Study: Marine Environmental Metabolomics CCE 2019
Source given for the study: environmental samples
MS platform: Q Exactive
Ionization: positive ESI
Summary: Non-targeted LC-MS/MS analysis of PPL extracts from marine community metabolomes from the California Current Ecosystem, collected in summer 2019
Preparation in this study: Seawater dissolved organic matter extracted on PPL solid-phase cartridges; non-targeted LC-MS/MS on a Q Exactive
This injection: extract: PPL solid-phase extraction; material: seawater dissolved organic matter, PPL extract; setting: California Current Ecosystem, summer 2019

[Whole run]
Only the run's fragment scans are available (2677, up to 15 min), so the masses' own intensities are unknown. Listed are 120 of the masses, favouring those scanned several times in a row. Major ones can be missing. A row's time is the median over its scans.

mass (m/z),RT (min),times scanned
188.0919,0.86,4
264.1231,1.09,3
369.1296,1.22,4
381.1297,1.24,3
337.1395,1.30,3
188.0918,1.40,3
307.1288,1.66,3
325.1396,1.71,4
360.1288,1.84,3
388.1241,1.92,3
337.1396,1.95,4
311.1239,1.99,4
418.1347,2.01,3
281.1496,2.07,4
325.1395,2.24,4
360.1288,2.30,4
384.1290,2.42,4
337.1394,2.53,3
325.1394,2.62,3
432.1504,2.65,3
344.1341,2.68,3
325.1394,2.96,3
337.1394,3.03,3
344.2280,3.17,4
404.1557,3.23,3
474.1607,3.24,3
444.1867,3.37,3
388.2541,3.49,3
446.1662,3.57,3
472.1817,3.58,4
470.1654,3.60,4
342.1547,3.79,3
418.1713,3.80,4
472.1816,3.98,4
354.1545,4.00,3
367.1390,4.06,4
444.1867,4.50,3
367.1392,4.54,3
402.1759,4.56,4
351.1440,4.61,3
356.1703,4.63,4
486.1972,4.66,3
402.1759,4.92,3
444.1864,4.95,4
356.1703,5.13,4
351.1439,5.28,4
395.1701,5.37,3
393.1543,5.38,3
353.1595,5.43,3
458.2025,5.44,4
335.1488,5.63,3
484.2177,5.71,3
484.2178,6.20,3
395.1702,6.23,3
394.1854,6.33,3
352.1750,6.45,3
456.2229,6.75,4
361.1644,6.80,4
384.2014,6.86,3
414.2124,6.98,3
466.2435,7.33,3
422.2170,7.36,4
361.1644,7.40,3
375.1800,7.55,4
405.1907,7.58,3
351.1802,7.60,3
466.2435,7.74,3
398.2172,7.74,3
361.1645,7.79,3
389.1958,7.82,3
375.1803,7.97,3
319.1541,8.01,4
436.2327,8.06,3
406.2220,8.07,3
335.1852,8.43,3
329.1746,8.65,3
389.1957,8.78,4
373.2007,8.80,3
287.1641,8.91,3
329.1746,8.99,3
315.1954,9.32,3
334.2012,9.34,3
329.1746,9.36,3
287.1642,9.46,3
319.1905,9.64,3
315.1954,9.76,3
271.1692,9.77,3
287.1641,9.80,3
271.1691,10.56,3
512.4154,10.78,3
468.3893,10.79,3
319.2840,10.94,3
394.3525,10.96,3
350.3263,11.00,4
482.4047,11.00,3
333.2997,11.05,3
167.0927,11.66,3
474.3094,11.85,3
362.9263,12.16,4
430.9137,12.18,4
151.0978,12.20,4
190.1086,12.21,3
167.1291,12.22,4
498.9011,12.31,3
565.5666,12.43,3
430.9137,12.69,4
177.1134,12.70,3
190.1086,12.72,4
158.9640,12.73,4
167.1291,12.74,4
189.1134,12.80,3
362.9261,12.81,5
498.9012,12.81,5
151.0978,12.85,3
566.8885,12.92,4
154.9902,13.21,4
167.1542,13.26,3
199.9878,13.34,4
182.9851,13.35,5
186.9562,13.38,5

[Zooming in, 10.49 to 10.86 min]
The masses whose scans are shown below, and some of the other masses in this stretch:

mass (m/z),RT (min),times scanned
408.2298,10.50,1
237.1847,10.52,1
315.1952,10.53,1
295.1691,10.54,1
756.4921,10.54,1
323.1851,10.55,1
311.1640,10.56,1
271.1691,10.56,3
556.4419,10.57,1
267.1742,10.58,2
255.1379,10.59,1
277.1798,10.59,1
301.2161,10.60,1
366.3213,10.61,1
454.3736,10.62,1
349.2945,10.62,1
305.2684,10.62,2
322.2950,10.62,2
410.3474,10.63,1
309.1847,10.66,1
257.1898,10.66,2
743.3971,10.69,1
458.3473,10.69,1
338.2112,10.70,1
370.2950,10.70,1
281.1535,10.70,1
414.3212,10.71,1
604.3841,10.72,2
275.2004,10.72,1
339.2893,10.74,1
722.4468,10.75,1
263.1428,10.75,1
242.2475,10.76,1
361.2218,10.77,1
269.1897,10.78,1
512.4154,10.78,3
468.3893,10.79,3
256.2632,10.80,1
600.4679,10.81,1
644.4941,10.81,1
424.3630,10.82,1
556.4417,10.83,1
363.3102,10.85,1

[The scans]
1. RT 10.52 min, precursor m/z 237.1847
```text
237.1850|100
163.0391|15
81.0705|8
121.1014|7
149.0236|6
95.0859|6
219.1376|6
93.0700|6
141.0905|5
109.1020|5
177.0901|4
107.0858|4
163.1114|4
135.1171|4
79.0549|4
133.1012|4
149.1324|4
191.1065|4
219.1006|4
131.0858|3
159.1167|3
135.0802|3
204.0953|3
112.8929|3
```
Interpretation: Composition C15H25O2+; not identified further.

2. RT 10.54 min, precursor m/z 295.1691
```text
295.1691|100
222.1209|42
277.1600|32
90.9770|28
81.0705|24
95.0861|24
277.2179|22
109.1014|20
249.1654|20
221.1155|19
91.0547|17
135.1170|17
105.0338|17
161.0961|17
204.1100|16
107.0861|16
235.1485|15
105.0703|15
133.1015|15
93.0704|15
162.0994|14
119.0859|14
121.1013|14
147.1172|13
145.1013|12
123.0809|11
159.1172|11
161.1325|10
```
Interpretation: Neutral losses: H2O to 277.1600, CH2O2 to 249.1654, C2H4O2 to 235.1485. Best ion formula, uncertain: C20H23O2+.

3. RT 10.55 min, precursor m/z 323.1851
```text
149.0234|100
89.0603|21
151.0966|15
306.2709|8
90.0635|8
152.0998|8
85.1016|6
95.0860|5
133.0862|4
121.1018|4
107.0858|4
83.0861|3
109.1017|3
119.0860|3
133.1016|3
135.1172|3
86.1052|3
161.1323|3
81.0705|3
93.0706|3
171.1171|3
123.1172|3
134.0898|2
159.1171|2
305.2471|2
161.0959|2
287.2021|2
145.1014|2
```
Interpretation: Likely formula C18H26O5 ([M+H]+, ion C18H27O5+). Class: Benzene and substituted derivatives.
Ranked candidates for C18H26O5 [M+H]+: 6-Hydroxy Monopropylheptylphthalate, CCCC(CCCC(C)O)COC(=O)c1ccccc1C(=O)O: 31%; 2-(7-hydroxy-4,5-dimethyloctoxy)carbonylbenzoic acid, CC(O)CC(C)C(C)CCCOC(=O)c1ccccc1C(=O)O: 6%; 2-(9-hydroxydecoxycarbonyl)benzoic acid, CC(O)CCCCCCCCOC(=O)c1ccccc1C(=O)O: 3%; other: 60%

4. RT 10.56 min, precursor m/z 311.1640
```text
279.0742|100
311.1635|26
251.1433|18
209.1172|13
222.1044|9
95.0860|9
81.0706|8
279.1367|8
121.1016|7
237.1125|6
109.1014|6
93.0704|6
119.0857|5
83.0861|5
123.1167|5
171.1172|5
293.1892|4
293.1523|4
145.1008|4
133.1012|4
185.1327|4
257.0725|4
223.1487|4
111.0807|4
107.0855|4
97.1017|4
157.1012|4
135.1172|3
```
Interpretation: Neutral losses: C2H4O2 to 251.1433. Fragment formulas: 251.1433 C18H19O+, 209.1172 C12H17O3+. Best ion formula, uncertain: C20H23O3+.

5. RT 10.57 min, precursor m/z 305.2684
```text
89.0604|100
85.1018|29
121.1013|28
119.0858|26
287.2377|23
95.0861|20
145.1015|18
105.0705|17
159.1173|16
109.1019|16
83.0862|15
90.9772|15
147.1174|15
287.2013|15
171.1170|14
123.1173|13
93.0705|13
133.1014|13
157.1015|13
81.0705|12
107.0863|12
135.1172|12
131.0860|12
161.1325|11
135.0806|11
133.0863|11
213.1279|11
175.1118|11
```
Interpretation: Likely formula C17H36O4 ([M+H]+, ion C17H37O4+). Class: Organooxygen compounds. A better scan would help confirm this.
Ranked candidates for C17H36O4 [M+H]+: 2-[2-(2-undecoxyethoxy)ethoxy]ethanol, CCCCCCCCCCCOCCOCCOCCO: 24%; other: 76%

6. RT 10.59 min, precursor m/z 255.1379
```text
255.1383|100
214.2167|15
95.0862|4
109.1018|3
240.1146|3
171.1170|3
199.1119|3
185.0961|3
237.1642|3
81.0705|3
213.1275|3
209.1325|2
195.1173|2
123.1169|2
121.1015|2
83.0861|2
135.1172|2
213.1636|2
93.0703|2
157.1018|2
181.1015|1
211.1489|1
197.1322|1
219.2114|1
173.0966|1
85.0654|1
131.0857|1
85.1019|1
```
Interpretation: Neutral losses: C2H2O to 213.1275, CH2O2 to 209.1325, C2H4O2 to 195.1173. Composition C17H19O2+; not identified further.

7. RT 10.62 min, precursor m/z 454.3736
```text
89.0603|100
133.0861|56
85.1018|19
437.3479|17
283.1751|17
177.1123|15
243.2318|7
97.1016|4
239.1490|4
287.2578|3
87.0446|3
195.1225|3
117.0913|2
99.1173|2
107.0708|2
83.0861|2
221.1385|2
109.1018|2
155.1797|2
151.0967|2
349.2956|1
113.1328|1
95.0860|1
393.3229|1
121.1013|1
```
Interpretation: Neutral losses: NH3 to 437.3479. [M+NH4]+ of C23H48O7; a weak lead is CCCCCCCCCCCOCCOCCOCCOCCOCCOCCO or something close to it. Class: Organooxygen compounds.

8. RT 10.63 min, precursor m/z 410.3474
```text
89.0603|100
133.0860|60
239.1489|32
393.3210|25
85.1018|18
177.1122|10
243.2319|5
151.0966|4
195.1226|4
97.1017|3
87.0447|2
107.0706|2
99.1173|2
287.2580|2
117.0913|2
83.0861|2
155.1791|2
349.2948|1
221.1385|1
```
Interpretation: Assigned product ions: 239.1489 C10H23O6+, 151.0966 C6H15O4+, 85.1018 C6H13+. [M+NH4]+ of C21H44O6; a weak lead is 2-[2-[2-[2-(2-undecoxyethoxy)ethoxy]ethoxy]ethoxy]ethanol, CCCCCCCCCCCOCCOCCOCCOCCOCCO or something close to it. Class: Organooxygen compounds.

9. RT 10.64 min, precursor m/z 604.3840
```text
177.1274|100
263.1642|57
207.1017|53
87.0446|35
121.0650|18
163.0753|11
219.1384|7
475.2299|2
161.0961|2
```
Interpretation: Fragments: 263.1642 C16H23O3+, 207.1017 C12H15O3+, 177.1274 C12H17O+, 163.0753 C10H11O2+, 121.0650 C8H9O+, 87.0446 C4H7O2+. [M+NH4]+ of C34H50O8, probably Cc1cc(CCC(=O)OCCOCCOCCOC(=O)CCc2cc(C)c(O)c(C(C)(C)C)c2)cc(C(C)(C)C)c1O. Class: Benzene and substituted derivatives.
Ranked candidates for C34H50O8 [M+NH4]+: Cc1cc(CCC(=O)OCCOCCOCCOC(=O)CCc2cc(C)c(O)c(C(C)(C)C)c2)cc(C(C)(C)C)c1O: 85%; other: 15%

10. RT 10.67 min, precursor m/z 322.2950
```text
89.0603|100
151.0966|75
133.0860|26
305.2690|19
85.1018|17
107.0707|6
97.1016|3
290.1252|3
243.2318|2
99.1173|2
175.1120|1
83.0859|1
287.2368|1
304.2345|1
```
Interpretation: Elutes with scan 5, and together they fit one molecule, C17H36O4, as [M+H]+ there and [M+NH4]+ here. Neutral losses: NH3 to 305.2690. [M+NH4]+ of C17H36O4; a weak lead is 2-[2-(2-undecoxyethoxy)ethoxy]ethanol, CCCCCCCCCCCOCCOCCOCCO or something close to it. Class: Organooxygen compounds.

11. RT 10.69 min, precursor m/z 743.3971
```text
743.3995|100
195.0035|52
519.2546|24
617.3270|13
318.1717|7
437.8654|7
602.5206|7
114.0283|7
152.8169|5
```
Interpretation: Best ion formula, uncertain: C39H60NaO12+. A better scan would help confirm this.

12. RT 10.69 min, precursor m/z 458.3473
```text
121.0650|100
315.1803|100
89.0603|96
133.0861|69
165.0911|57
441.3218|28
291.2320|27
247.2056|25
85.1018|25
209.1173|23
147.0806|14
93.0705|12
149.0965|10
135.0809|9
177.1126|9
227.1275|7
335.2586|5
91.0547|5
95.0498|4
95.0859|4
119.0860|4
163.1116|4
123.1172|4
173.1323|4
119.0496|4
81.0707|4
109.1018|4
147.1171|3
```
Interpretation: Neutral losses: NH3 to 441.3218. Likely formula C25H44O6 ([M+NH4]+, ion C25H48NO6+). Class: Benzene and substituted derivatives.
Ranked candidates for C25H44O6 [M+NH4]+: CCCCCCC(C)(C)c1ccc(OCCOCCOCCOCCOCCO)cc1: 28%; CCCCCCCCCc1ccc(OCCOCCOCCOCCOCCO)cc1: 14%; other: 58%

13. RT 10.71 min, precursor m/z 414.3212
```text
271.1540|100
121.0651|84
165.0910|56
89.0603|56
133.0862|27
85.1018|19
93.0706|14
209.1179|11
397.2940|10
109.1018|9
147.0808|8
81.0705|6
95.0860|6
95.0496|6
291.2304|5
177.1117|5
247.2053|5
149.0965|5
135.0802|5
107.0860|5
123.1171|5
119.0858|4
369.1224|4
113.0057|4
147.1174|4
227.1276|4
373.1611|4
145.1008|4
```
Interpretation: Likely formula C23H40O5 ([M+NH4]+, ion C23H44NO5+).

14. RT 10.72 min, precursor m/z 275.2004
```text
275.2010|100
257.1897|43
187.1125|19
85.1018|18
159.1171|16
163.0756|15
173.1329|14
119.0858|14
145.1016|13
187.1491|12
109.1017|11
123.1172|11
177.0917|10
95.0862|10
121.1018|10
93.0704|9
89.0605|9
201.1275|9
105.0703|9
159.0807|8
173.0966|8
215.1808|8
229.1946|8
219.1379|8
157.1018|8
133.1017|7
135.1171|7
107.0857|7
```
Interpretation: Neutral losses: H2O to 257.1897, CH2O2 to 229.1946, C4H8 to 219.1379, C2H4O2 to 215.1808. Assigned product ions: 187.1125 C13H15O+, 173.1329 C13H17+, 163.0756 C10H11O2+, 159.1171 C12H15+, 119.0858 C9H11+, 85.1018 C6H13+. Composition C18H27O2+; not identified further.

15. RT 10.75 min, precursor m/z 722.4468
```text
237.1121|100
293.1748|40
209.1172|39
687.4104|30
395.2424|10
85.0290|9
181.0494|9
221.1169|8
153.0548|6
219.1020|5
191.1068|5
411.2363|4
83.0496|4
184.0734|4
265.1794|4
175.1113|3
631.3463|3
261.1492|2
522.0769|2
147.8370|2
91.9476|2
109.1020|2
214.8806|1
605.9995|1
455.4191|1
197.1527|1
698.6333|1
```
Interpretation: Best ion formula, uncertain: C39H64NO11+.

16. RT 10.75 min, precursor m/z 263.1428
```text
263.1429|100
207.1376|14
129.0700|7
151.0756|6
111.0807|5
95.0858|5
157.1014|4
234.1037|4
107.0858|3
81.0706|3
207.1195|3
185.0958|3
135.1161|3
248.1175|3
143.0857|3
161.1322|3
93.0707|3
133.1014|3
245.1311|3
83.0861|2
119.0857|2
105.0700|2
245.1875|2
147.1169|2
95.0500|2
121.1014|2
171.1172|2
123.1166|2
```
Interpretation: Neutral losses: C6H6 to 185.0958. Composition C19H19O+; not identified further. A better scan would help confirm this.

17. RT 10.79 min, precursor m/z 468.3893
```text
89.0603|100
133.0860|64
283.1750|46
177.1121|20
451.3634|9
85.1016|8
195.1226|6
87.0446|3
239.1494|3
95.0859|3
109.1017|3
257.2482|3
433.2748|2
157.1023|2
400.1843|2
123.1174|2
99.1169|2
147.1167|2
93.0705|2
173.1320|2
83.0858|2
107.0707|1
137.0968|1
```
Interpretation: Likely formula C24H50O7 ([M+NH4]+, ion C24H54NO7+). Class: Organooxygen compounds.
Ranked candidates for C24H50O7 [M+NH4]+: Hexaethylene glycol monododecyl ether, CCCCCCCCCCCCOCCOCCOCCOCCOCCOCCO: 38%; CCCCCCCCCCC(C)OCCOCCOCCOCCOCCOCCO (in silico): 5%; other: 57%

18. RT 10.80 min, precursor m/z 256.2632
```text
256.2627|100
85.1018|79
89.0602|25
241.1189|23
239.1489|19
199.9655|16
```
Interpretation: Best ion formula, uncertain: C16H34NO+.

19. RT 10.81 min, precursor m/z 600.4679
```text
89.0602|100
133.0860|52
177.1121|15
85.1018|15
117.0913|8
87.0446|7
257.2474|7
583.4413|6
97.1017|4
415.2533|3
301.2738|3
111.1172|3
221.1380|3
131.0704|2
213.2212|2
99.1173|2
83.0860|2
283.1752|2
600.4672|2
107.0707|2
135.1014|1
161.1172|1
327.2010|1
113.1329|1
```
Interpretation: [M+NH4]+ of C30H62O10; a weak lead is CCCCCCCCCCOCC(C)OCC(C)OCCOCCOCCOCCOCCOCCOCCO or something close to it. Class: Organooxygen compounds.
Ranked candidates for C30H62O10 [M+NH4]+: CCCCCCCCCCOCC(C)OCC(C)OCCOCCOCCOCCOCCOCCOCCO: 40%; Polidocanol, CCCCCCCCCCCCOCCOCCOCCOCCOCCOCCOCCOCCOCCO: 3%; other: 57%

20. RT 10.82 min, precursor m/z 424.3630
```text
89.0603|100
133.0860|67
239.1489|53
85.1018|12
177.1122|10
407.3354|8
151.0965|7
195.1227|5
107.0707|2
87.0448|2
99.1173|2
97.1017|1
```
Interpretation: Assigned product ions: 239.1489 C10H23O6+, 85.1018 C6H13+. [M+NH4]+ of C22H46O6; probably Laureth-5, CCCCCCCCCCCCOCCOCCOCCOCCOCCO or a near isomer. Class: Organooxygen compounds.

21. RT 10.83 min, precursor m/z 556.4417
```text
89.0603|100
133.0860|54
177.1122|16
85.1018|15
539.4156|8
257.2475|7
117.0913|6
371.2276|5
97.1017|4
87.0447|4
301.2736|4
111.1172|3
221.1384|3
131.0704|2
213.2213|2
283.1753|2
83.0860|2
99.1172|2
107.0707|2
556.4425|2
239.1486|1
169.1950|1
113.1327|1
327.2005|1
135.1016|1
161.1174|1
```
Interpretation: [M+NH4]+ of C28H58O9; a weak lead is Octaethylene glycol monododecyl ether, CCCCCCCCCCCCOCCOCCOCCOCCOCCOCCOCCOCCO or something close to it. Class: Organooxygen compounds.
Ranked candidates for C28H58O9 [M+NH4]+: Octaethylene glycol monododecyl ether, CCCCCCCCCCCCOCCOCCOCCOCCOCCOCCOCCOCCO: 35%; other: 65%

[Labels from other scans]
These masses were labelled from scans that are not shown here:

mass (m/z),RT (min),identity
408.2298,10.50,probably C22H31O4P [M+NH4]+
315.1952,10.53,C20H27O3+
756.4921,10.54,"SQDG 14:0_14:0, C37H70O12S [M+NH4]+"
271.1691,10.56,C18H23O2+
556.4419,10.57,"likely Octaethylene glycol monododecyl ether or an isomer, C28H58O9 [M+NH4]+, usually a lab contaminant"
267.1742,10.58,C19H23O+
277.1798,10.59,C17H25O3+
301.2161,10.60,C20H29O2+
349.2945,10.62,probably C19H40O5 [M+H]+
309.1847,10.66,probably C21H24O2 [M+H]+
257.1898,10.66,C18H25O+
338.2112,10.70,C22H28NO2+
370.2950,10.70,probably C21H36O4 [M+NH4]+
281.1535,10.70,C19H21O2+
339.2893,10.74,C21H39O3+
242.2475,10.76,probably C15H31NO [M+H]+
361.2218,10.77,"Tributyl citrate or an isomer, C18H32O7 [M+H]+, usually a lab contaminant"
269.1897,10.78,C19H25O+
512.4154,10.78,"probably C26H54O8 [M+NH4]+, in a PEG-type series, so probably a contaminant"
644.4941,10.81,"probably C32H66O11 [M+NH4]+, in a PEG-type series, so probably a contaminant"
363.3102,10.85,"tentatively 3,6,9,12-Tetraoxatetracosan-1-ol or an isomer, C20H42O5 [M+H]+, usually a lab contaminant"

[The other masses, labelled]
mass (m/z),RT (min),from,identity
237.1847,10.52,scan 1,C15H25O2+
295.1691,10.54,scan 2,tentatively C20H23O2+
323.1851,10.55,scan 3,probably C18H26O5 [M+H]+
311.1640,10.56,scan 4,tentatively C20H23O3+
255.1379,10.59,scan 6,C17H19O2+
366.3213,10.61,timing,probably [M+NH4]+ of the molecule that gives 349.2945 (C19H40O5)
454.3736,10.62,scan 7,"tentatively CCCCCCCCCCCOCCOCCOCCOCCOCCOCCO or an isomer, C23H48O7 [M+NH4]+, usually a lab contaminant"
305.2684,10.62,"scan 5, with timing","probably [M+H]+ of the molecule that gives 322.2950 (tentatively 2-[2-(2-undecoxyethoxy)ethoxy]ethanol or an isomer), usually a lab contaminant"
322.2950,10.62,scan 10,"tentatively 2-[2-(2-undecoxyethoxy)ethoxy]ethanol or an isomer, C17H36O4 [M+NH4]+, usually a lab contaminant"
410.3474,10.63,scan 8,"tentatively 2-[2-[2-[2-(2-undecoxyethoxy)ethoxy]ethoxy]ethoxy]ethanol or an isomer, C21H44O6 [M+NH4]+, usually a lab contaminant"
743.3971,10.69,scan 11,tentatively C39H60NaO12+
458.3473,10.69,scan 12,probably C25H44O6 [M+NH4]+
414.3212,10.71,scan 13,probably C23H40O5 [M+NH4]+
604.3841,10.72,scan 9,"likely Cc1cc(CCC(=O)OCCOCCOCCOC(=O)CCc2cc(C)c(O)c(C(C)(C)C)c2)cc(C(C)(C)C)c1O, C34H50O8 [M+NH4]+, usually a lab contaminant"
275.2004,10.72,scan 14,C18H27O2+
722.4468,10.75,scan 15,tentatively C39H64NO11+
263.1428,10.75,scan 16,probably C19H19O+
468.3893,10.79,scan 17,"probably C24H50O7 [M+NH4]+, in a PEG-type series, so probably a contaminant"
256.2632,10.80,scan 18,tentatively C16H34NO+
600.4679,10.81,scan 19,"tentatively CCCCCCCCCCOCC(C)OCC(C)OCCOCCOCCOCCOCCOCCOCCO or an isomer, C30H62O10 [M+NH4]+, usually a lab contaminant"
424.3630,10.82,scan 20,"likely Laureth-5 or an isomer, C22H46O6 [M+NH4]+, usually a lab contaminant"
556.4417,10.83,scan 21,"tentatively Octaethylene glycol monododecyl ether or an isomer, C28H58O9 [M+NH4]+, usually a lab contaminant"

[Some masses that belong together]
- At 10.62 min, 2 masses probably come from one molecule, C19H40O5: 349.2945 [M+H]+ and 366.3213 [M+NH4]+.
- At 10.62 min, 2 masses probably come from one molecule, tentatively 2-[2-(2-undecoxyethoxy)ethoxy]ethanol or an isomer (C17H36O4), usually a lab contaminant: 322.2950 [M+NH4]+ and 305.2684 [M+H]+.